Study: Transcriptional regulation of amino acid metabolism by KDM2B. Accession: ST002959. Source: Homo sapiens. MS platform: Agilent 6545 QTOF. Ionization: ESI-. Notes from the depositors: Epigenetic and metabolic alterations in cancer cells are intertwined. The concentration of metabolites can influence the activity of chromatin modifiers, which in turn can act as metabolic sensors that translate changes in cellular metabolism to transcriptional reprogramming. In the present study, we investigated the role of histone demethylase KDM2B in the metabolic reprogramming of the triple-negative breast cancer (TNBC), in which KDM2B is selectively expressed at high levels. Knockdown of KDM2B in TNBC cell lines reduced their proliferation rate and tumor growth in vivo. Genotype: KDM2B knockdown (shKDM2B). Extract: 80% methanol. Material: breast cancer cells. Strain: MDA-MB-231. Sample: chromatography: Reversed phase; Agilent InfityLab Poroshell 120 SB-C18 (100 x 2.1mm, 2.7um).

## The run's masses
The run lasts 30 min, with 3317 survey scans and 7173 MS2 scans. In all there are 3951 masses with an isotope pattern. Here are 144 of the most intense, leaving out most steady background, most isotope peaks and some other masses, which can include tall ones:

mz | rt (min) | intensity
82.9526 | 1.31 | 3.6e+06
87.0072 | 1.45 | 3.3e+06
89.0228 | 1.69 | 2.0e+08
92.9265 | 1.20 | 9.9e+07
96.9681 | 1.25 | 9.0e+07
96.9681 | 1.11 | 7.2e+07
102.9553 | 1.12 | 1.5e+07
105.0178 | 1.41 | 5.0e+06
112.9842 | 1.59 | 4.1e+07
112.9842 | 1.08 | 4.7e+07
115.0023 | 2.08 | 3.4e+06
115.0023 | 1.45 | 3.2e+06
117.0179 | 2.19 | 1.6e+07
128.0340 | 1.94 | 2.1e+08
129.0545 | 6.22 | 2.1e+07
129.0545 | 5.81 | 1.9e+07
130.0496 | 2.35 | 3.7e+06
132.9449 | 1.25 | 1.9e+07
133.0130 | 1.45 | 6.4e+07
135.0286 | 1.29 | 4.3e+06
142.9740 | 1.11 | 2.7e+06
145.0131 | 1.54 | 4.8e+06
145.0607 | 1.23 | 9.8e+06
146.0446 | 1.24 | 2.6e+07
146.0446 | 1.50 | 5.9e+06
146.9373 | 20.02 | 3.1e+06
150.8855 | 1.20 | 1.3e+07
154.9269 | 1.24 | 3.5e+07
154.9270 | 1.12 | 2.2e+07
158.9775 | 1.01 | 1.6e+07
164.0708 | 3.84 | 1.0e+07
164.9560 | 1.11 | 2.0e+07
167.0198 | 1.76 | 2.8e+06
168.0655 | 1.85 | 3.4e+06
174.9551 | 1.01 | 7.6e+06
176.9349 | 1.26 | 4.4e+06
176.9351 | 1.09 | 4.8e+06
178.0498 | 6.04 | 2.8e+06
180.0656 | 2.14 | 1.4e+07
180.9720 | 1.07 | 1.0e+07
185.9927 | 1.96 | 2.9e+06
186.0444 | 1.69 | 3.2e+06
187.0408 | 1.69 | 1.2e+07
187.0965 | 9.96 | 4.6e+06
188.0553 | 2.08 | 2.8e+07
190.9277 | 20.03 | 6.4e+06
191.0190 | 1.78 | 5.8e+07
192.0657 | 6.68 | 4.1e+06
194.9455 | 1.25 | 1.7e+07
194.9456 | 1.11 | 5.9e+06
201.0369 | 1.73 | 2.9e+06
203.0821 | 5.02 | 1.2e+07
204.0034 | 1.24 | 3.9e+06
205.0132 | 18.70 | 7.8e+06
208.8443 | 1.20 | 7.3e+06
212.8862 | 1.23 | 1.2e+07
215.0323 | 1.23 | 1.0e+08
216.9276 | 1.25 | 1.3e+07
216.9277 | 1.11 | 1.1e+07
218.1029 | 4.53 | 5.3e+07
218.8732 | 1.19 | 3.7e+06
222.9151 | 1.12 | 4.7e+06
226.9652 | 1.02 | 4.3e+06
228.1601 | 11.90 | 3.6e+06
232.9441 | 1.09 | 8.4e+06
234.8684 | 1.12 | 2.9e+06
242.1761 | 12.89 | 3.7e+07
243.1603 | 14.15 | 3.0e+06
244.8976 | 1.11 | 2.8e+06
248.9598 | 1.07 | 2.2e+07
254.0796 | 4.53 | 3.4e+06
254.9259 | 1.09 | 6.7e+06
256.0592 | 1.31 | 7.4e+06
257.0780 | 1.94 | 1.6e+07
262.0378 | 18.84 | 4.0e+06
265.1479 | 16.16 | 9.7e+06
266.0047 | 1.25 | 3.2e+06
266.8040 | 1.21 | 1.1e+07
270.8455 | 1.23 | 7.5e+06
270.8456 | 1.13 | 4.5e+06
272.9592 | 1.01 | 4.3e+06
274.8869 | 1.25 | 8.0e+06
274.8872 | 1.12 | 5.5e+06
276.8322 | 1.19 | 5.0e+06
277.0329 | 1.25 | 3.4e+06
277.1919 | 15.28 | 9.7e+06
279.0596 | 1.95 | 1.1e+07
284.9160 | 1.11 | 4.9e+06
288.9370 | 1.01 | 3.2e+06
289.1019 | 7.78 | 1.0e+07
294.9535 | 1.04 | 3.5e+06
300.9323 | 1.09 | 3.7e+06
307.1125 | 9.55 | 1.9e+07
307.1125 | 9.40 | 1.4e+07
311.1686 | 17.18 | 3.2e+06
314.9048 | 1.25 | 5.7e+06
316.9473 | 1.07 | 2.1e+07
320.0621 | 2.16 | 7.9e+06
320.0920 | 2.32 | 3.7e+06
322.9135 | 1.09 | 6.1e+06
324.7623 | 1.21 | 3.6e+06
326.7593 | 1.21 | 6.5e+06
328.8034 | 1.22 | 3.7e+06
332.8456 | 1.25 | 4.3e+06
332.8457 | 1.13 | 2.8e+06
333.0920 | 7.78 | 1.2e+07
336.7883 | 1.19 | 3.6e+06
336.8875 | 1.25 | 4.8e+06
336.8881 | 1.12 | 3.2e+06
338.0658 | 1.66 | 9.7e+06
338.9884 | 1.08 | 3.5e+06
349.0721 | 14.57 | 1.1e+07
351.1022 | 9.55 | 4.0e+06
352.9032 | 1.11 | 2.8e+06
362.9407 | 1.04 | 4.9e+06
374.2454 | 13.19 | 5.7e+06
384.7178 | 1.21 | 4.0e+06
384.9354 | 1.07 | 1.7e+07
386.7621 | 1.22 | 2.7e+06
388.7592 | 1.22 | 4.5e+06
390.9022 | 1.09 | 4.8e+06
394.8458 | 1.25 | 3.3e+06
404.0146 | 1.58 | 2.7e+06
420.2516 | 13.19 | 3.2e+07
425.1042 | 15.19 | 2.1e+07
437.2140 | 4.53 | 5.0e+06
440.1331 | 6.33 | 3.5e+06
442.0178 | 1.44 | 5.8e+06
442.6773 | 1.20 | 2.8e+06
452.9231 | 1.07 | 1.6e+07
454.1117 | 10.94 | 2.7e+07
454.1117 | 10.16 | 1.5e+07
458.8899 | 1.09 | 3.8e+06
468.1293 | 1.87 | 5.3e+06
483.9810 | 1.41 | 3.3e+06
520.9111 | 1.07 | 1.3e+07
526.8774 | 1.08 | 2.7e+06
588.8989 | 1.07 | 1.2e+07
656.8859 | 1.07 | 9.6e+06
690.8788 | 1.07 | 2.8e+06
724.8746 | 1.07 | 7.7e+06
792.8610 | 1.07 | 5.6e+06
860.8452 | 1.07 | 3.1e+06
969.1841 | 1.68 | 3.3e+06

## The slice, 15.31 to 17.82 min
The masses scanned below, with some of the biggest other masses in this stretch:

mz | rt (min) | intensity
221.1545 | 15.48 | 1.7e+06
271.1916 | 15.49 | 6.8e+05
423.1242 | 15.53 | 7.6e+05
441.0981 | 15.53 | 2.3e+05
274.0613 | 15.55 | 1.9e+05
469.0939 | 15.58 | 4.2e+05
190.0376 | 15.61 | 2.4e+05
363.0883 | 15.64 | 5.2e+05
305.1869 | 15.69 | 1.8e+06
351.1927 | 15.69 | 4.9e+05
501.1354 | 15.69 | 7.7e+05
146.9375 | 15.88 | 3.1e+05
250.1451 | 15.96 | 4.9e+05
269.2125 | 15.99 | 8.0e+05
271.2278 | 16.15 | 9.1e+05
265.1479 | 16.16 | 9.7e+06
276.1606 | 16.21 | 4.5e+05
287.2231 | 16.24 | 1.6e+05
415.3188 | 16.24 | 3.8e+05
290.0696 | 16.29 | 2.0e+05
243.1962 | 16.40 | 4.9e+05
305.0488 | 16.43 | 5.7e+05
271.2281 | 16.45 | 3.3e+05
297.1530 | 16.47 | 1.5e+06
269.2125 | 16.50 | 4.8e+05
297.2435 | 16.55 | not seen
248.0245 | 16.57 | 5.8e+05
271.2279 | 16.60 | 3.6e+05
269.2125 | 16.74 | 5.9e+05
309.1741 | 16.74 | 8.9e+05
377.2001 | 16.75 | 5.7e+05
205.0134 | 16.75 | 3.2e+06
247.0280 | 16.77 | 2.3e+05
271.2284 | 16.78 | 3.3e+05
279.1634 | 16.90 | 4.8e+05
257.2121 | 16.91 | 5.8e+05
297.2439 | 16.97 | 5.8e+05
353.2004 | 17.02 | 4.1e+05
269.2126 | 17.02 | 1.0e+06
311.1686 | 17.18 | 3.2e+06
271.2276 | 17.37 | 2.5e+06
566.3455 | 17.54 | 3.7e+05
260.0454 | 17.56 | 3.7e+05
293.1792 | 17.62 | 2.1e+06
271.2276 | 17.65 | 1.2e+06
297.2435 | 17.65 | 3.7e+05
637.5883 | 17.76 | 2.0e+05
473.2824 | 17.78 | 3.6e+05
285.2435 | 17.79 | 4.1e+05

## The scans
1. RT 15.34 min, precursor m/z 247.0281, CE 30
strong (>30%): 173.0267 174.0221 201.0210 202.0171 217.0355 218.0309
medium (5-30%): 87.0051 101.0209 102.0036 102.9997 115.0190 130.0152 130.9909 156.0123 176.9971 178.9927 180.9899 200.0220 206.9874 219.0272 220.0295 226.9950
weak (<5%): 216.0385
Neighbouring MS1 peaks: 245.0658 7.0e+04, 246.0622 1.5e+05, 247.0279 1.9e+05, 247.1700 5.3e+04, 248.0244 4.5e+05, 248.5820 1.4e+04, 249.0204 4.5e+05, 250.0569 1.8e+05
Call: Tentative formulas, best first: C12H8ClN2O2- 0.19. Precursor loses CH2O2 to 201.0210, C2H2O3 to 173.0267.

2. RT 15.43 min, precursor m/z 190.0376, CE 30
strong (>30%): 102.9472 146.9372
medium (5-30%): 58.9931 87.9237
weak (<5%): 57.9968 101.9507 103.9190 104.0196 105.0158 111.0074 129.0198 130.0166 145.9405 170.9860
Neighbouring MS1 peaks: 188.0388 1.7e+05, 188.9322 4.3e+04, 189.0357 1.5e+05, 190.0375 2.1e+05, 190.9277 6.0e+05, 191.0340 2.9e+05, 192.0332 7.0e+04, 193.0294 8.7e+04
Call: Reads as inorganic or metal-containing ion.

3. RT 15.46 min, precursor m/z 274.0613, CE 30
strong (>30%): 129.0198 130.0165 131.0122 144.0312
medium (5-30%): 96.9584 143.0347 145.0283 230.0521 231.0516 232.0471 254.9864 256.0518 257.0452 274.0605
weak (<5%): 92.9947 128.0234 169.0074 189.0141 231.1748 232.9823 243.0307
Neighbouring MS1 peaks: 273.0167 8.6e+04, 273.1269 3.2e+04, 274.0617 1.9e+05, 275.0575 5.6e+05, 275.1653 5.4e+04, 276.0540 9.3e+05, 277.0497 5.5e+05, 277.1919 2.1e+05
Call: Not annotated.

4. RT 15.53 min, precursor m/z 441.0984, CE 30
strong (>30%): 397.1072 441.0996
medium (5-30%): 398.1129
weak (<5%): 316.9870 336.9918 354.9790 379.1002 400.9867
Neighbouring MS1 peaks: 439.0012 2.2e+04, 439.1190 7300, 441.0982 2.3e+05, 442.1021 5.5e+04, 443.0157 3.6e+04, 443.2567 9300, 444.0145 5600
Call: Tentative formulas, best first: C14H21N2O14- 0.10.

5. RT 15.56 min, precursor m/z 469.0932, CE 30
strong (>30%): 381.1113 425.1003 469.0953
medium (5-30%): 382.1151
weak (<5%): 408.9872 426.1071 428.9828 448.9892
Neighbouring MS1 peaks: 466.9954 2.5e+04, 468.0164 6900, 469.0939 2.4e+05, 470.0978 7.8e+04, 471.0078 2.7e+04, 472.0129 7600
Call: Tentative formulas, best first: C23H16F3N4O2S- 0.22. Precursor loses CO2 to 425.1003.

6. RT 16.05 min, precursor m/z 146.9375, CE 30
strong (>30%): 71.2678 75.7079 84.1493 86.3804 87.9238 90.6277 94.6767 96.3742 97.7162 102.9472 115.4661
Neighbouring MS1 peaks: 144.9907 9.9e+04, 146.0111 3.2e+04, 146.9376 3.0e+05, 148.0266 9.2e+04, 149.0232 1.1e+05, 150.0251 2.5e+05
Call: Reads as iron adduct ion (FeC2H3O4-).

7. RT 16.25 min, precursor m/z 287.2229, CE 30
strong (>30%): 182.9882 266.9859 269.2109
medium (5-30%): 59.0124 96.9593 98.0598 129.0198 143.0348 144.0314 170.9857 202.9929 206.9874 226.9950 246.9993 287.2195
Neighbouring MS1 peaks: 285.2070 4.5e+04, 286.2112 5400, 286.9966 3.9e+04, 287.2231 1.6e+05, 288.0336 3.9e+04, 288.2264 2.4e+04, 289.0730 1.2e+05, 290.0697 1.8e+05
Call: The ion is C16H31O4-.

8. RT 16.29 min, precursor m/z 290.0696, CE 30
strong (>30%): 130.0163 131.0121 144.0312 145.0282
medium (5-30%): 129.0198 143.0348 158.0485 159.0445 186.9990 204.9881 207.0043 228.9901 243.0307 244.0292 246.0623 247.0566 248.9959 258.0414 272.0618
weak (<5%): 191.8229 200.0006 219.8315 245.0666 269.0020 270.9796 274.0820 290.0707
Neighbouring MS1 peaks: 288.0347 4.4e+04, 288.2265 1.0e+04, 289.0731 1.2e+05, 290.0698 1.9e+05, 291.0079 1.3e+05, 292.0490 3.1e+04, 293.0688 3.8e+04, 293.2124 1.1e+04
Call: Tentative formulas, best first: C14H13ClN3O2- 0.67. Top candidate: [M-H]- of C14H14ClN3O2. Under C14H13ClN3O2-: assigned ions: 258.0414 C13H9ClN3O-, 243.0307 C13H8ClN2O-, 159.0445 C10H7O2-, 158.0485 C6H9ClN3-, 145.0282 C9H5O2-, 144.0312 C5H7ClN3-, 130.0163 C4H5ClN3-.

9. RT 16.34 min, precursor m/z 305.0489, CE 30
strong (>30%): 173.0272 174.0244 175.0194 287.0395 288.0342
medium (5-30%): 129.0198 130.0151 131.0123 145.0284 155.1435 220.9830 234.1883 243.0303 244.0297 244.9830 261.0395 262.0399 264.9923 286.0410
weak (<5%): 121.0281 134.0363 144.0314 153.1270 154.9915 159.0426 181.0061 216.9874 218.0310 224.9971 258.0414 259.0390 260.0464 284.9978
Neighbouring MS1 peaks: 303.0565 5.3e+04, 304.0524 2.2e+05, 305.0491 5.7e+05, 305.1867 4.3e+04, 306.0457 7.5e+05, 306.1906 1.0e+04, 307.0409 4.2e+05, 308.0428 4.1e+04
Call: Precursor loses HNCO to 262.0399.

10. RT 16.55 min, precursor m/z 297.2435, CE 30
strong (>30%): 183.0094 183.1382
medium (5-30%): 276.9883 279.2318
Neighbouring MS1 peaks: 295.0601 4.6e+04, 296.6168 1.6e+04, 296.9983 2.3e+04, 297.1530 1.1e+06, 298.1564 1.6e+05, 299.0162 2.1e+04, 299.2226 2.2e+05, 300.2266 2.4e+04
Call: A weak lead: FA 18:1;O, C18H34O3, [M-H]-.
Peak assignments:
- 183.1382 C11H19O2-
- 279.2318 C18H31O2-

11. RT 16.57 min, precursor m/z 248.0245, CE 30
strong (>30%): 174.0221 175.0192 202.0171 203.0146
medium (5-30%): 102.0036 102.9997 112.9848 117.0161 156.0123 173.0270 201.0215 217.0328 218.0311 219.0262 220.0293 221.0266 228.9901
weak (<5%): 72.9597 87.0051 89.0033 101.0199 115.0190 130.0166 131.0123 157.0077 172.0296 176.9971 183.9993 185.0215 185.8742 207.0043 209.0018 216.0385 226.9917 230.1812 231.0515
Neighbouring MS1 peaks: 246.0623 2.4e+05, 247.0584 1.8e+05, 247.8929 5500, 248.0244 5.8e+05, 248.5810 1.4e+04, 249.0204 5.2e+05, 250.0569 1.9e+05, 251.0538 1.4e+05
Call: Precursor loses CH2O2 to 202.0171, C2H2O3 to 174.0221.

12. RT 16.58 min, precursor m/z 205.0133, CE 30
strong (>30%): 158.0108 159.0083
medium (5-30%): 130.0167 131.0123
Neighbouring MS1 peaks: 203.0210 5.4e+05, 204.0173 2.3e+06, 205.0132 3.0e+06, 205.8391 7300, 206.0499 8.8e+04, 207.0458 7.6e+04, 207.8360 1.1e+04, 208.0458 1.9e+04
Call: Tentative composition C10H5O5-. Another ion of the same compound would help confirm this.

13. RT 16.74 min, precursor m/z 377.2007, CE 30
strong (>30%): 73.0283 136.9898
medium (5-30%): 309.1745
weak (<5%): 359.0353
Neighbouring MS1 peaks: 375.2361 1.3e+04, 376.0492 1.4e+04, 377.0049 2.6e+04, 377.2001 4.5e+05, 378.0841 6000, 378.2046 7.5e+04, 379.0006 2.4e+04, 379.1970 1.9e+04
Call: Tentative formulas, best first: C18H33O6S- 0.24.

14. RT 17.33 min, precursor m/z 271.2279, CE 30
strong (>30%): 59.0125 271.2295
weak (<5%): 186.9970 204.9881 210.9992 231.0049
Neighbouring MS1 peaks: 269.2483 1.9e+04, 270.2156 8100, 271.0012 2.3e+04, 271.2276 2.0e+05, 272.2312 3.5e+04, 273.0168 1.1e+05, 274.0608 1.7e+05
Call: The ion is C16H31O3-.
Peak assignments:
- 59.0125 C2H3O2-

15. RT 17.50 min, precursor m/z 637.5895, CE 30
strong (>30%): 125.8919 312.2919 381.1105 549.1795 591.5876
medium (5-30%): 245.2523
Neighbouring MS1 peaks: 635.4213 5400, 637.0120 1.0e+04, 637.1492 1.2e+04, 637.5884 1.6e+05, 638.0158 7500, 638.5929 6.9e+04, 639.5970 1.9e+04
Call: Tentative composition C39H77N2O4-. Some main peaks are unassigned, so the spectrum may be mixed.

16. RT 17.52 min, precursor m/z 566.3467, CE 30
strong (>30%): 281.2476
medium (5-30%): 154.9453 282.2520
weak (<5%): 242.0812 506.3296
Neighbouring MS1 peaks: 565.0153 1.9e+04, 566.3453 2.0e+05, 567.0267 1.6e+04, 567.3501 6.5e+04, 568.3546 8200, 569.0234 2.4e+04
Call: The ion is C27H53NO9P-.

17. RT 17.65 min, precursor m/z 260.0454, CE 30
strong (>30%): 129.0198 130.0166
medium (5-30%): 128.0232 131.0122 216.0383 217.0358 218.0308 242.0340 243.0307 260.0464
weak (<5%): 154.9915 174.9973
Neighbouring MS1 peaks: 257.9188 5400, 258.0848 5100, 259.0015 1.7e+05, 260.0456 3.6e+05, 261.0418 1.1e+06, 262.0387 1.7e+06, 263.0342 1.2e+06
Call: Unassigned.

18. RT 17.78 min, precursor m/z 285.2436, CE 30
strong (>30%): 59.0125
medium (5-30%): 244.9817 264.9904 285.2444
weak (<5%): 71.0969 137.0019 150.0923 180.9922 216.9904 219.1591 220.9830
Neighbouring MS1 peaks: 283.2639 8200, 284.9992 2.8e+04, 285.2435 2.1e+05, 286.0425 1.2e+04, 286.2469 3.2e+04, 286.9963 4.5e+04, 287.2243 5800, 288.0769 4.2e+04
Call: The ion is C17H33O3-.
Peak assignments:
- 59.0125 C2H3O2-
- 285.2444 precursor

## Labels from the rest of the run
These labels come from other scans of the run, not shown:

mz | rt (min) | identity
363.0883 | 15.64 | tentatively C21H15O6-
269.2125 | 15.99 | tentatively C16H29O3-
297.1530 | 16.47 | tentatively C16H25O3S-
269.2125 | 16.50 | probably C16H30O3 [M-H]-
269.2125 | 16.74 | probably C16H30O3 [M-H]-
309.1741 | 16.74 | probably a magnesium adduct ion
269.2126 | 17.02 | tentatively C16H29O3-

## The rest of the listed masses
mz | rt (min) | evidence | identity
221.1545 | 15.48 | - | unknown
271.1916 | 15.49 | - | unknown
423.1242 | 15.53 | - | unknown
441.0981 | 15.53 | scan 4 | unknown
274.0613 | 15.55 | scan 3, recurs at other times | unknown (perhaps background, or a peak's tail)
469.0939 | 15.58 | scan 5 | unknown
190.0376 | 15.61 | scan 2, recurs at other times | probably an inorganic or metal-containing ion (perhaps background, or a peak's tail)
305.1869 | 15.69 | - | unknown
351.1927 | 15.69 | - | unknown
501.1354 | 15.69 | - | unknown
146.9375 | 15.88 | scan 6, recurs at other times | probably an iron adduct ion (perhaps background, or a peak's tail)
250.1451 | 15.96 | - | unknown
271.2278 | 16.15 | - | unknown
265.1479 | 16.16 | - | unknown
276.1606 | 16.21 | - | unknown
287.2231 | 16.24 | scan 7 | probably C16H31O4-
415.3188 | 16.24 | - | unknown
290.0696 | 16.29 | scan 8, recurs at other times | unknown (perhaps background, or a peak's tail)
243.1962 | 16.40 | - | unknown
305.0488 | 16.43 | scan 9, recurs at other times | unknown (perhaps background, or a peak's tail)
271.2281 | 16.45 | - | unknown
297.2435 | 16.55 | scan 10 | tentatively FA 18:1;O, C18H34O3 [M-H]- (not in the survey scan, so doubtful)
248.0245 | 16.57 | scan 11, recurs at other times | unknown (perhaps background, or a peak's tail)
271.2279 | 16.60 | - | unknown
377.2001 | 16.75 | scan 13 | unknown
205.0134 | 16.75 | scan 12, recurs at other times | tentatively C10H5O5- (perhaps background, or a peak's tail)
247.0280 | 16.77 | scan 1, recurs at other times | unknown (perhaps background, or a peak's tail)
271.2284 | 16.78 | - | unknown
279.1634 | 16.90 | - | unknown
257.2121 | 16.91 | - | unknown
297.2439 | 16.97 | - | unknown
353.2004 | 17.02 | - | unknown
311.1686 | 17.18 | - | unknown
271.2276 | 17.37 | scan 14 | C16H31O3-
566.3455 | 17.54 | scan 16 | probably C27H53NO9P-
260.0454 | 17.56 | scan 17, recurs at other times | unknown (perhaps background, or a peak's tail)
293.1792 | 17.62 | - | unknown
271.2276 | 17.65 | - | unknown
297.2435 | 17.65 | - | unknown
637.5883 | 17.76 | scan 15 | tentatively C39H77N2O4- (the spectrum may be mixed)
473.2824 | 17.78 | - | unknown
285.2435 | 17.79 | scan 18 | C17H33O3-